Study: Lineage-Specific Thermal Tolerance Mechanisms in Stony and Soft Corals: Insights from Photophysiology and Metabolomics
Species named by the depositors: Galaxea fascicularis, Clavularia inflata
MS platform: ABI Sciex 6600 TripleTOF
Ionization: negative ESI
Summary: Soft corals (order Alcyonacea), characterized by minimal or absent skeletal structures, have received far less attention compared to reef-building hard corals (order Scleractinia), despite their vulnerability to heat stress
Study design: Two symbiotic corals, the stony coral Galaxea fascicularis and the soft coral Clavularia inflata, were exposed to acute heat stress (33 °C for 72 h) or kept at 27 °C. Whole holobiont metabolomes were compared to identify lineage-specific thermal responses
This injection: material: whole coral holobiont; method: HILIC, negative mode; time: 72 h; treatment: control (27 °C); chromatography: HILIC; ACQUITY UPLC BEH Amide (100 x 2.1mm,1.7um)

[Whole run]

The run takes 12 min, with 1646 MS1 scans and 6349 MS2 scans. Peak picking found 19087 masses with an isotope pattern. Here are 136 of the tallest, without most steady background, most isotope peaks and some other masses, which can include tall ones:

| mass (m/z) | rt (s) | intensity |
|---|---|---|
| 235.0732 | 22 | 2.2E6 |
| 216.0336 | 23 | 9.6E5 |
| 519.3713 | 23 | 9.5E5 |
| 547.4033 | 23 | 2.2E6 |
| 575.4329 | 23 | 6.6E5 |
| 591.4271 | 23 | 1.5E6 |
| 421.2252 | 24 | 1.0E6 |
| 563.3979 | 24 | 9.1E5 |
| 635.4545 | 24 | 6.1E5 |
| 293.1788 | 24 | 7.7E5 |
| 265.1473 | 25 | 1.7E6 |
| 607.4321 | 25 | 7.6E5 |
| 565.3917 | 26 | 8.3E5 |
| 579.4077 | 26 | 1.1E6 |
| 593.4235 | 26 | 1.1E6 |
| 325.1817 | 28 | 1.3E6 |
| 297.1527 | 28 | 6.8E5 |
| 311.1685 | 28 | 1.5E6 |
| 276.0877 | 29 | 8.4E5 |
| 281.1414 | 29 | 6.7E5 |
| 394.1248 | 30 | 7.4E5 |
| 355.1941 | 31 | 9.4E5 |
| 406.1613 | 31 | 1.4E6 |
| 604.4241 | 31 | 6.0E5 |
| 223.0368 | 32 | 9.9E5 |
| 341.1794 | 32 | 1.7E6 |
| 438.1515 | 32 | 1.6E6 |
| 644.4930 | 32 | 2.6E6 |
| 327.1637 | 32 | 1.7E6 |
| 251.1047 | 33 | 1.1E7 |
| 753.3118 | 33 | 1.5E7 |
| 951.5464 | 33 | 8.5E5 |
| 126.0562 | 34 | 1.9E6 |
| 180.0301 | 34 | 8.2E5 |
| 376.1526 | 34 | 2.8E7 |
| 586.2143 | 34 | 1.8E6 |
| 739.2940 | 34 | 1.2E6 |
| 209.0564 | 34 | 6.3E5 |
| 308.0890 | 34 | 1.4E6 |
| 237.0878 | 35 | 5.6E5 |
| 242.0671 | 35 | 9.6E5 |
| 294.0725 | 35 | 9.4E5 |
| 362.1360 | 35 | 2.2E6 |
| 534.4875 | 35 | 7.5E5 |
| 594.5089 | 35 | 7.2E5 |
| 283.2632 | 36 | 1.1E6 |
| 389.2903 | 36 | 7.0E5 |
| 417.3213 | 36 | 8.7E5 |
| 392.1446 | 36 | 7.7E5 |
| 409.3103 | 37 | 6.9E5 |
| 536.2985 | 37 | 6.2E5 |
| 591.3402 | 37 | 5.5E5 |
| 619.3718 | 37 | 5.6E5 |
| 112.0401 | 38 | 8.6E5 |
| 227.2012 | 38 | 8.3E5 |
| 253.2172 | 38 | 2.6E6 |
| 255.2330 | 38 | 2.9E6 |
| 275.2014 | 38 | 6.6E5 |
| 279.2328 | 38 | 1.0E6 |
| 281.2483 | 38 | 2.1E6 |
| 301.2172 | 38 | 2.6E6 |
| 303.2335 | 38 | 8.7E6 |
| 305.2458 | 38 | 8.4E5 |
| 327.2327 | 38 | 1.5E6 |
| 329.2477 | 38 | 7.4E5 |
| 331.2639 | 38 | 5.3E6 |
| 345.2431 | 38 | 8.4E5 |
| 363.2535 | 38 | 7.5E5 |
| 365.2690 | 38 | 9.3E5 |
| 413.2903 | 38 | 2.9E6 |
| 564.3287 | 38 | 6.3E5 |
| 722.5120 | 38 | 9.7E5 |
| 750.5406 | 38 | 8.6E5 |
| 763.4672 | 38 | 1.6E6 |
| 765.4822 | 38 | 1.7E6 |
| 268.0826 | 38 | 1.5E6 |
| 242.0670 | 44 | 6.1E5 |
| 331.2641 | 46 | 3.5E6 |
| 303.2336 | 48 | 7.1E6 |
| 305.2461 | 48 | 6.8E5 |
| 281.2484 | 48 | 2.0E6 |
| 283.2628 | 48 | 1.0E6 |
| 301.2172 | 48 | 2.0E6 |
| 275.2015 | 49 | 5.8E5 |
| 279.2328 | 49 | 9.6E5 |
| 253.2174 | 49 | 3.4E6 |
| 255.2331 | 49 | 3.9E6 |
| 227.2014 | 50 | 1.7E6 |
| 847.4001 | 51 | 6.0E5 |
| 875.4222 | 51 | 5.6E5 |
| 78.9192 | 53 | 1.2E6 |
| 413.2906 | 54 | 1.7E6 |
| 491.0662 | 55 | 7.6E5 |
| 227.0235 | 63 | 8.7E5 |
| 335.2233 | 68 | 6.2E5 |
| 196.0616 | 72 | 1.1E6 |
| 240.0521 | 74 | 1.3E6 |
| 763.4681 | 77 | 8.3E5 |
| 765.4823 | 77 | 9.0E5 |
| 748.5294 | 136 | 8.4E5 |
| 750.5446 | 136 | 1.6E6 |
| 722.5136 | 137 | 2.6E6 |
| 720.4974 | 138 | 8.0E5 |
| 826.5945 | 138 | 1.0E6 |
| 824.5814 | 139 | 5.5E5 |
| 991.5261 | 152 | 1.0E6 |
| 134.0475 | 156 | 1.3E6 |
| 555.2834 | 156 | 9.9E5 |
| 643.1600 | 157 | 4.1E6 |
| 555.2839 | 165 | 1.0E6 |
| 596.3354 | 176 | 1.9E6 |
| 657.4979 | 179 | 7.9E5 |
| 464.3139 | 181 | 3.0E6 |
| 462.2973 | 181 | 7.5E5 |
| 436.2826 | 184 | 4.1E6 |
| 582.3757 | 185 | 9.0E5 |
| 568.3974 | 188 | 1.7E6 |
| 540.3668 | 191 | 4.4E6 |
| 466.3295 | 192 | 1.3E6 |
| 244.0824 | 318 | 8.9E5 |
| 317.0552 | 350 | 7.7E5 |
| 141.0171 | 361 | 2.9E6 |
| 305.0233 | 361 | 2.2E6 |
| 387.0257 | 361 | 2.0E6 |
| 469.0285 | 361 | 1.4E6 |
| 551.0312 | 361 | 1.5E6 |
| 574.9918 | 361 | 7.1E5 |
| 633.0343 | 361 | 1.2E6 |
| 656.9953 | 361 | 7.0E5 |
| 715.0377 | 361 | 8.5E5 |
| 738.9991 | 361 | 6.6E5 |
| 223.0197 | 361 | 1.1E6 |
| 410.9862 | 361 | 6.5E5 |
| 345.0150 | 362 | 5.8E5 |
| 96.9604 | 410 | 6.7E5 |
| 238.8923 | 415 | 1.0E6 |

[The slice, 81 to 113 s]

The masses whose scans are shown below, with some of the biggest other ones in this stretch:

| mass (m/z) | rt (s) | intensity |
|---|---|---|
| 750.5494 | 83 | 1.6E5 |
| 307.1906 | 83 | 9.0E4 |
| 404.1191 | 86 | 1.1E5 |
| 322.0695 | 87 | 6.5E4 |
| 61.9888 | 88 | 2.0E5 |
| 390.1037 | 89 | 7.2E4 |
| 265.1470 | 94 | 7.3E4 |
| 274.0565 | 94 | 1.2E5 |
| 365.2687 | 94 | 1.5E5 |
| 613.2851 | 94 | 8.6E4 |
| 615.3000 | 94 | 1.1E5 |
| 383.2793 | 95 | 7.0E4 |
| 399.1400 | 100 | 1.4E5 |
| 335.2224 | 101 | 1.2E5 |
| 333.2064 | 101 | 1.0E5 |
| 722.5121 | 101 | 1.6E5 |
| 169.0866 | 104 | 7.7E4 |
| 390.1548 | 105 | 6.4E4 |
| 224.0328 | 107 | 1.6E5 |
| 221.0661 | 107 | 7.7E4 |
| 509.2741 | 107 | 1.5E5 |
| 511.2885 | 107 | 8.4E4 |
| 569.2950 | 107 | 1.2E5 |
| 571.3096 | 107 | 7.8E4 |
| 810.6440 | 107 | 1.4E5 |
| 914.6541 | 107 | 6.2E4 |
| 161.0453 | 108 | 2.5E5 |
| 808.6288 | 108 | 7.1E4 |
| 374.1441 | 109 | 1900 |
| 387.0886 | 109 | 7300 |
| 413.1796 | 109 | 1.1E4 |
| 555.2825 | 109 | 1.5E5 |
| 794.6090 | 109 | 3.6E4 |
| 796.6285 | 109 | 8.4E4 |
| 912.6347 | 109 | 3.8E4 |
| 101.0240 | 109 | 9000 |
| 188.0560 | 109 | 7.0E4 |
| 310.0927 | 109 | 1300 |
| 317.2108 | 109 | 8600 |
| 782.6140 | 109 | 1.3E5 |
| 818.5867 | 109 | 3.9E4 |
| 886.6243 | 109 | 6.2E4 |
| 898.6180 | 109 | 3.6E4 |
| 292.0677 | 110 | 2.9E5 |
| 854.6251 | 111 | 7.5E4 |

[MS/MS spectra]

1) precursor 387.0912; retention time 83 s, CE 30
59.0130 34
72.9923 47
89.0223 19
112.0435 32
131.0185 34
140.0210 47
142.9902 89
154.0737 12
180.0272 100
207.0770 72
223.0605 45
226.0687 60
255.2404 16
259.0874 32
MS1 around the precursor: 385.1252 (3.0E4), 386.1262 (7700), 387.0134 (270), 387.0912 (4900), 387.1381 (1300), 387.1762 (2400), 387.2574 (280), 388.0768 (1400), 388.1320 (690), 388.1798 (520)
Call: The ion is C12H23N2O8S2-. Class: Carboxylic acids and derivatives. This ion alone may not settle the call.

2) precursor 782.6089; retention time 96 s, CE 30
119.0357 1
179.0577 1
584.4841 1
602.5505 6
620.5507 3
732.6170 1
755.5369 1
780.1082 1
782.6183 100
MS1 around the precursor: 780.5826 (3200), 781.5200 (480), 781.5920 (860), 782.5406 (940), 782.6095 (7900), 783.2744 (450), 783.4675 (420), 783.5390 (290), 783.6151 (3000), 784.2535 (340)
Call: Ion C45H84NO9-, likely [M-H]- of C45H85NO9; structure open. Class: Sphingolipids.

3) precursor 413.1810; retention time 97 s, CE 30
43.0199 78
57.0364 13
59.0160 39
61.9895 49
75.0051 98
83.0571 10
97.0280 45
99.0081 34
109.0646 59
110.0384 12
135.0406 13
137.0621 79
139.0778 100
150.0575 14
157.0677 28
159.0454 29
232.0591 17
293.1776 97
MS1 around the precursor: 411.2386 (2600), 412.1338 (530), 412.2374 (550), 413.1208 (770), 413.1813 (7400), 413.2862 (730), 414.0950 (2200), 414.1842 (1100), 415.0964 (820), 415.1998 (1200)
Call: Ion formula probably C20H29O9-. This ion alone may not settle the call.

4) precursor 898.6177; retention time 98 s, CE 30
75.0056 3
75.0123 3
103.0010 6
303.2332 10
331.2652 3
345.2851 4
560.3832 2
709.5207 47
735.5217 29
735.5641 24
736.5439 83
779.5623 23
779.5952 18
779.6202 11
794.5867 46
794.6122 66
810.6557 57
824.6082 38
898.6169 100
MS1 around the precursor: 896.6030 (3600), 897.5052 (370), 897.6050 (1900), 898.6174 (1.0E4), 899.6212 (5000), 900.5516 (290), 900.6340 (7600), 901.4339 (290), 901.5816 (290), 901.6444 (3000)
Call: Ion formula probably C49H89NO11P-. This ion alone may not settle the call.

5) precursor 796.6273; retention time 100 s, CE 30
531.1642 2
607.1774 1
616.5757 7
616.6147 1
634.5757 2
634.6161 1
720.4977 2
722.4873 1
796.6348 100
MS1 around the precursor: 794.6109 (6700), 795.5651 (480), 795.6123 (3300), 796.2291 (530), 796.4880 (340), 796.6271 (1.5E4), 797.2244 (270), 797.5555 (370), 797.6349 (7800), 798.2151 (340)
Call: Ion formula probably C46H86NO9-.

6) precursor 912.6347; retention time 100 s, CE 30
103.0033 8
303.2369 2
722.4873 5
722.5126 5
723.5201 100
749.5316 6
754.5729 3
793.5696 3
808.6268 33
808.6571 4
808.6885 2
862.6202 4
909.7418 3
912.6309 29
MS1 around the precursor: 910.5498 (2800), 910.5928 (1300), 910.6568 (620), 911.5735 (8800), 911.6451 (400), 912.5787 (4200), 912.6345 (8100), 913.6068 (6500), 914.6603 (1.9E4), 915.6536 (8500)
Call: Ion formula probably C50H91NO11P-. This ion alone may not settle the call.

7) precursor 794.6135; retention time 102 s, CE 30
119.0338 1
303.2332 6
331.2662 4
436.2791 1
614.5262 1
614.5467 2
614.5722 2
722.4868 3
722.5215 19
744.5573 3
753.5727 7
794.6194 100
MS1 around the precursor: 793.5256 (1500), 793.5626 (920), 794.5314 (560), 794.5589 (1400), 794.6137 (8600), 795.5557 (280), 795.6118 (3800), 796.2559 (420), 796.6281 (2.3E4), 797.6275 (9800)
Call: A weak lead: HexCer 40:3;O3, C46H85NO9, [M-H]-.

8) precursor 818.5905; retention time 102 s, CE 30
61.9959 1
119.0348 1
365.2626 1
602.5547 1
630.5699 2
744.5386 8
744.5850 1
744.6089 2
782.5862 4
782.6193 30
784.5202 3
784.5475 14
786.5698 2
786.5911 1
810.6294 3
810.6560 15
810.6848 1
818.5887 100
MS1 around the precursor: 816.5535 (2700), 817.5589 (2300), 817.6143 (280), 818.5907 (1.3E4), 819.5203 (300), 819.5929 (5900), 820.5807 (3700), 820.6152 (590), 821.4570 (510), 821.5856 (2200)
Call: Appears at about the same time as scan 2, and together they fit one molecule, C45H85NO9, as [M-H]- there and [M+Cl]- here. Probably HexCer 39:2;O3, C45H85NO9, as [M+Cl]-. This ion alone may not settle the call.

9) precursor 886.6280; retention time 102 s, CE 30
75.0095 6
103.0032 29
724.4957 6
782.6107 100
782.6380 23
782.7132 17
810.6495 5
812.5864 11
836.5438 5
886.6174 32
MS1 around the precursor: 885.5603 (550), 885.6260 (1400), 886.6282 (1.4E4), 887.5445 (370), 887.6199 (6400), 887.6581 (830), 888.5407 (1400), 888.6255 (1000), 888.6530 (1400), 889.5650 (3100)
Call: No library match. No confident formula. Low-mass fragments fit 103.0032 C3H3O4-, 75.0095 C2H3O3-.

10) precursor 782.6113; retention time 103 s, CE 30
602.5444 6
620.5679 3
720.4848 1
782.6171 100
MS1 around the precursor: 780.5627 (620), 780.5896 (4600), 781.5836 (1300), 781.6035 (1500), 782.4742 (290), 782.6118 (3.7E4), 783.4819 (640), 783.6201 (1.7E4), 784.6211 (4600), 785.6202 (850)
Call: Appears at about the same time as scan 8, and together they fit one molecule, C45H85NO9, as [M+Cl]- there and [M-H]- here. Probably HexCer 39:2;O3, C45H85NO9, as [M-H]-.

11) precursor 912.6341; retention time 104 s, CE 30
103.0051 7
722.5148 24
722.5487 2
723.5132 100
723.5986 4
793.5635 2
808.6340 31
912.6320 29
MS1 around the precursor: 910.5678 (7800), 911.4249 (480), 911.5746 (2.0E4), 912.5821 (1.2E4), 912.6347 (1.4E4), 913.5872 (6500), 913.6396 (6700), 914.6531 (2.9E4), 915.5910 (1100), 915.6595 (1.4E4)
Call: Ion formula probably C50H91NO11P-. This ion alone may not settle the call.

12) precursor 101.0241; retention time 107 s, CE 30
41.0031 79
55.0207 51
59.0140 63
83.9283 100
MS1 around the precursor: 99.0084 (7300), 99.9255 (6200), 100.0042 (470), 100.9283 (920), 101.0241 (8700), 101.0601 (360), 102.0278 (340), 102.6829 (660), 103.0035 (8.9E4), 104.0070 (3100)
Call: The ion is C4H5O3-.

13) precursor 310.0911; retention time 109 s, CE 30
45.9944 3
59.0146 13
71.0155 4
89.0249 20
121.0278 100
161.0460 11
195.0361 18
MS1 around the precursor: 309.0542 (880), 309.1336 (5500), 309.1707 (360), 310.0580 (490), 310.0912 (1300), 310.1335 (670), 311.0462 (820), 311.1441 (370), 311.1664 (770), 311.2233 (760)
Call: Ion formula probably C14H16NO7-. The spectrum may be mixed.
Possible structures for C14H17NO7 [M-H]- (probability): 0.43 Dhurrin, N#CC(OC1OC(CO)C(O)C(O)C1O)c1ccc(O)cc1 | 0.04 N#CC(OC1OC(CO)C(O)C(O)C1O)c1cccc(O)c1 | 0.53 something else

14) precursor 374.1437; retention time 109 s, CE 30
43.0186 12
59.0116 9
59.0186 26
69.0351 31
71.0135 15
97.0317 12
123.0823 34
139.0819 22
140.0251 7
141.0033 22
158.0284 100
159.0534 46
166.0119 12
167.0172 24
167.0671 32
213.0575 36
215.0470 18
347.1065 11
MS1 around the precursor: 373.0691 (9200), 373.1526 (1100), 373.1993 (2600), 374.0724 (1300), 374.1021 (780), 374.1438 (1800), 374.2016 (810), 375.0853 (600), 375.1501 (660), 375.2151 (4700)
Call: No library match. No confident formula. Low-mass fragments fit 71.0135 C3H3O2-, 43.0186 C2H3O-. The spectrum may be mixed.

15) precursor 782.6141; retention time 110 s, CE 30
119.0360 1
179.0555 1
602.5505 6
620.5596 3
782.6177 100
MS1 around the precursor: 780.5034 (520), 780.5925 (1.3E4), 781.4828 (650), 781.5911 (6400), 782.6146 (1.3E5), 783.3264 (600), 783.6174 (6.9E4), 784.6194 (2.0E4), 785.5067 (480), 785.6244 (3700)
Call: Comes out with scan 8, and together they fit one molecule, C45H85NO9, as [M+Cl]- there and [M-H]- here. Lipid HexCer 39:2;O3 (C45H85NO9, [M-H]-); chains and positions are not fixed.

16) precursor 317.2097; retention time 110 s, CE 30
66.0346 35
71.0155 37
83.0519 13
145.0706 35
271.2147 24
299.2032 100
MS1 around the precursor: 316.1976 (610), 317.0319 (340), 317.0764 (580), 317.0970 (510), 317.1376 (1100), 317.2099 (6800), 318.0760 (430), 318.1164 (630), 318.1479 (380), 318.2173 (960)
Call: Ion formula probably C20H29O3-. May be an in-source fragment. Much of the strong signal is not assigned to this ion.

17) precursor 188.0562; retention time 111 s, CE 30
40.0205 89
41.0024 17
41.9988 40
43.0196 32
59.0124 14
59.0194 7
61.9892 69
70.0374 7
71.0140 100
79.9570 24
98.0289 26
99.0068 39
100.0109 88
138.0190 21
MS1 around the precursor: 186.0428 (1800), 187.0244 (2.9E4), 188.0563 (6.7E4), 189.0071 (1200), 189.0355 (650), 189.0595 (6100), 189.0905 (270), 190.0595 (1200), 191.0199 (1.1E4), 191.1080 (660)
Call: The ion is C7H10NO5-.

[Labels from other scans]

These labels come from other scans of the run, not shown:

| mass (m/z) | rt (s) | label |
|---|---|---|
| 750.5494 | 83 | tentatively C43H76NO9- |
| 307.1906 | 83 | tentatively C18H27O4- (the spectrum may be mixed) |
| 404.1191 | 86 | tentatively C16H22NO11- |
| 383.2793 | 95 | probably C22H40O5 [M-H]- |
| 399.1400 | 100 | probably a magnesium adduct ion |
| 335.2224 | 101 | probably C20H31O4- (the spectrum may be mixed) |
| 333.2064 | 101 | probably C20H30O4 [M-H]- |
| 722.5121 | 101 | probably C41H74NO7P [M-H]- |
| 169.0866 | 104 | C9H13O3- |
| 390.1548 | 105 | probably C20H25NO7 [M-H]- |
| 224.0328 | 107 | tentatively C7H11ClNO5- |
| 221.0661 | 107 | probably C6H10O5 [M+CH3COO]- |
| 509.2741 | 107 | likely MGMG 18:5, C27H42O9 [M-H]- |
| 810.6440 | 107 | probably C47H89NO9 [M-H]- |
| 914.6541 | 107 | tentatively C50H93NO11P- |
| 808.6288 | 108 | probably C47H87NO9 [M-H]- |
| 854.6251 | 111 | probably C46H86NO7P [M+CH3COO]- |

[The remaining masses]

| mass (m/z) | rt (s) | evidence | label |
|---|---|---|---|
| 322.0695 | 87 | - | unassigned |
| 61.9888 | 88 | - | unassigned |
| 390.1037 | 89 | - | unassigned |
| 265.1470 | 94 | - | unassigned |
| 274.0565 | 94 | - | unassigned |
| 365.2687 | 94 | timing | probably [M-H-H2O]- of the molecule that gives 383.2793 (C22H40O5) |
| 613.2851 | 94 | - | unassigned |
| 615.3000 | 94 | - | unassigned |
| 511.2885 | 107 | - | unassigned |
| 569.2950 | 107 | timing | probably [M+CH3COO]- of the molecule that gives 509.2741 (likely MGMG 18:5) |
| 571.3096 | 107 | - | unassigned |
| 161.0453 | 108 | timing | probably [M-H]- of the molecule that gives 221.0661 (C6H10O5) |
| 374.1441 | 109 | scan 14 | unassigned |
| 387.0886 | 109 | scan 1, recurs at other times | probably C12H23N2O8S2- (perhaps background, or a peak's tail) |
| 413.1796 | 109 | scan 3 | tentatively C20H29O9- |
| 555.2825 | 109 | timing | probably [M+HCOO]- of the molecule that gives 509.2741 (likely MGMG 18:5) |
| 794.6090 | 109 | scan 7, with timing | tentatively HexCer 40:3;O3, C46H85NO9 [M-H]-, though it may just be [M-H]- of the molecule that gives 854.6251 (C46H86NO7P) |
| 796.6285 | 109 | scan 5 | tentatively C46H86NO9- |
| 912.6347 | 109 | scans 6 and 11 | tentatively C50H91NO11P- |
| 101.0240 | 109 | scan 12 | probably C4H5O3- |
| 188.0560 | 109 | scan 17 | C7H10NO5- |
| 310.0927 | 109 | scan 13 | tentatively C14H16NO7- (the spectrum may be mixed) |
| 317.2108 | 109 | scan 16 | tentatively C20H29O3- (the spectrum may be mixed) |
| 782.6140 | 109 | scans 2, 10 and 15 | likely HexCer 39:2;O3, C45H85NO9 [M-H]- |
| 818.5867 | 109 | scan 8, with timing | probably [M+Cl]- of the molecule that gives 782.6140 (likely HexCer 39:2;O3) |
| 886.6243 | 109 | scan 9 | unassigned |
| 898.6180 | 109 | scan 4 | tentatively C49H89NO11P- |
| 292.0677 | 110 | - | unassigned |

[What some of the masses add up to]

- At 95 s, 2 masses probably come from one molecule, C22H40O5: 383.2793 [M-H]- and 365.2687 [M-H-H2O]-.
- At 107 s, 3 masses probably come from one molecule, likely MGMG 18:5 (C27H42O9): 509.2741 [M-H]-, 555.2825 [M+HCOO]- and 569.2950 [M+CH3COO]-.
- At 107 s, 2 masses probably come from one molecule, C6H10O5: 221.0661 [M+CH3COO]- and 161.0453 [M-H]-.
- At 109 s, 2 masses probably come from one molecule, likely HexCer 39:2;O3 (C45H85NO9): 782.6140 [M-H]- and 818.5867 [M+Cl]-.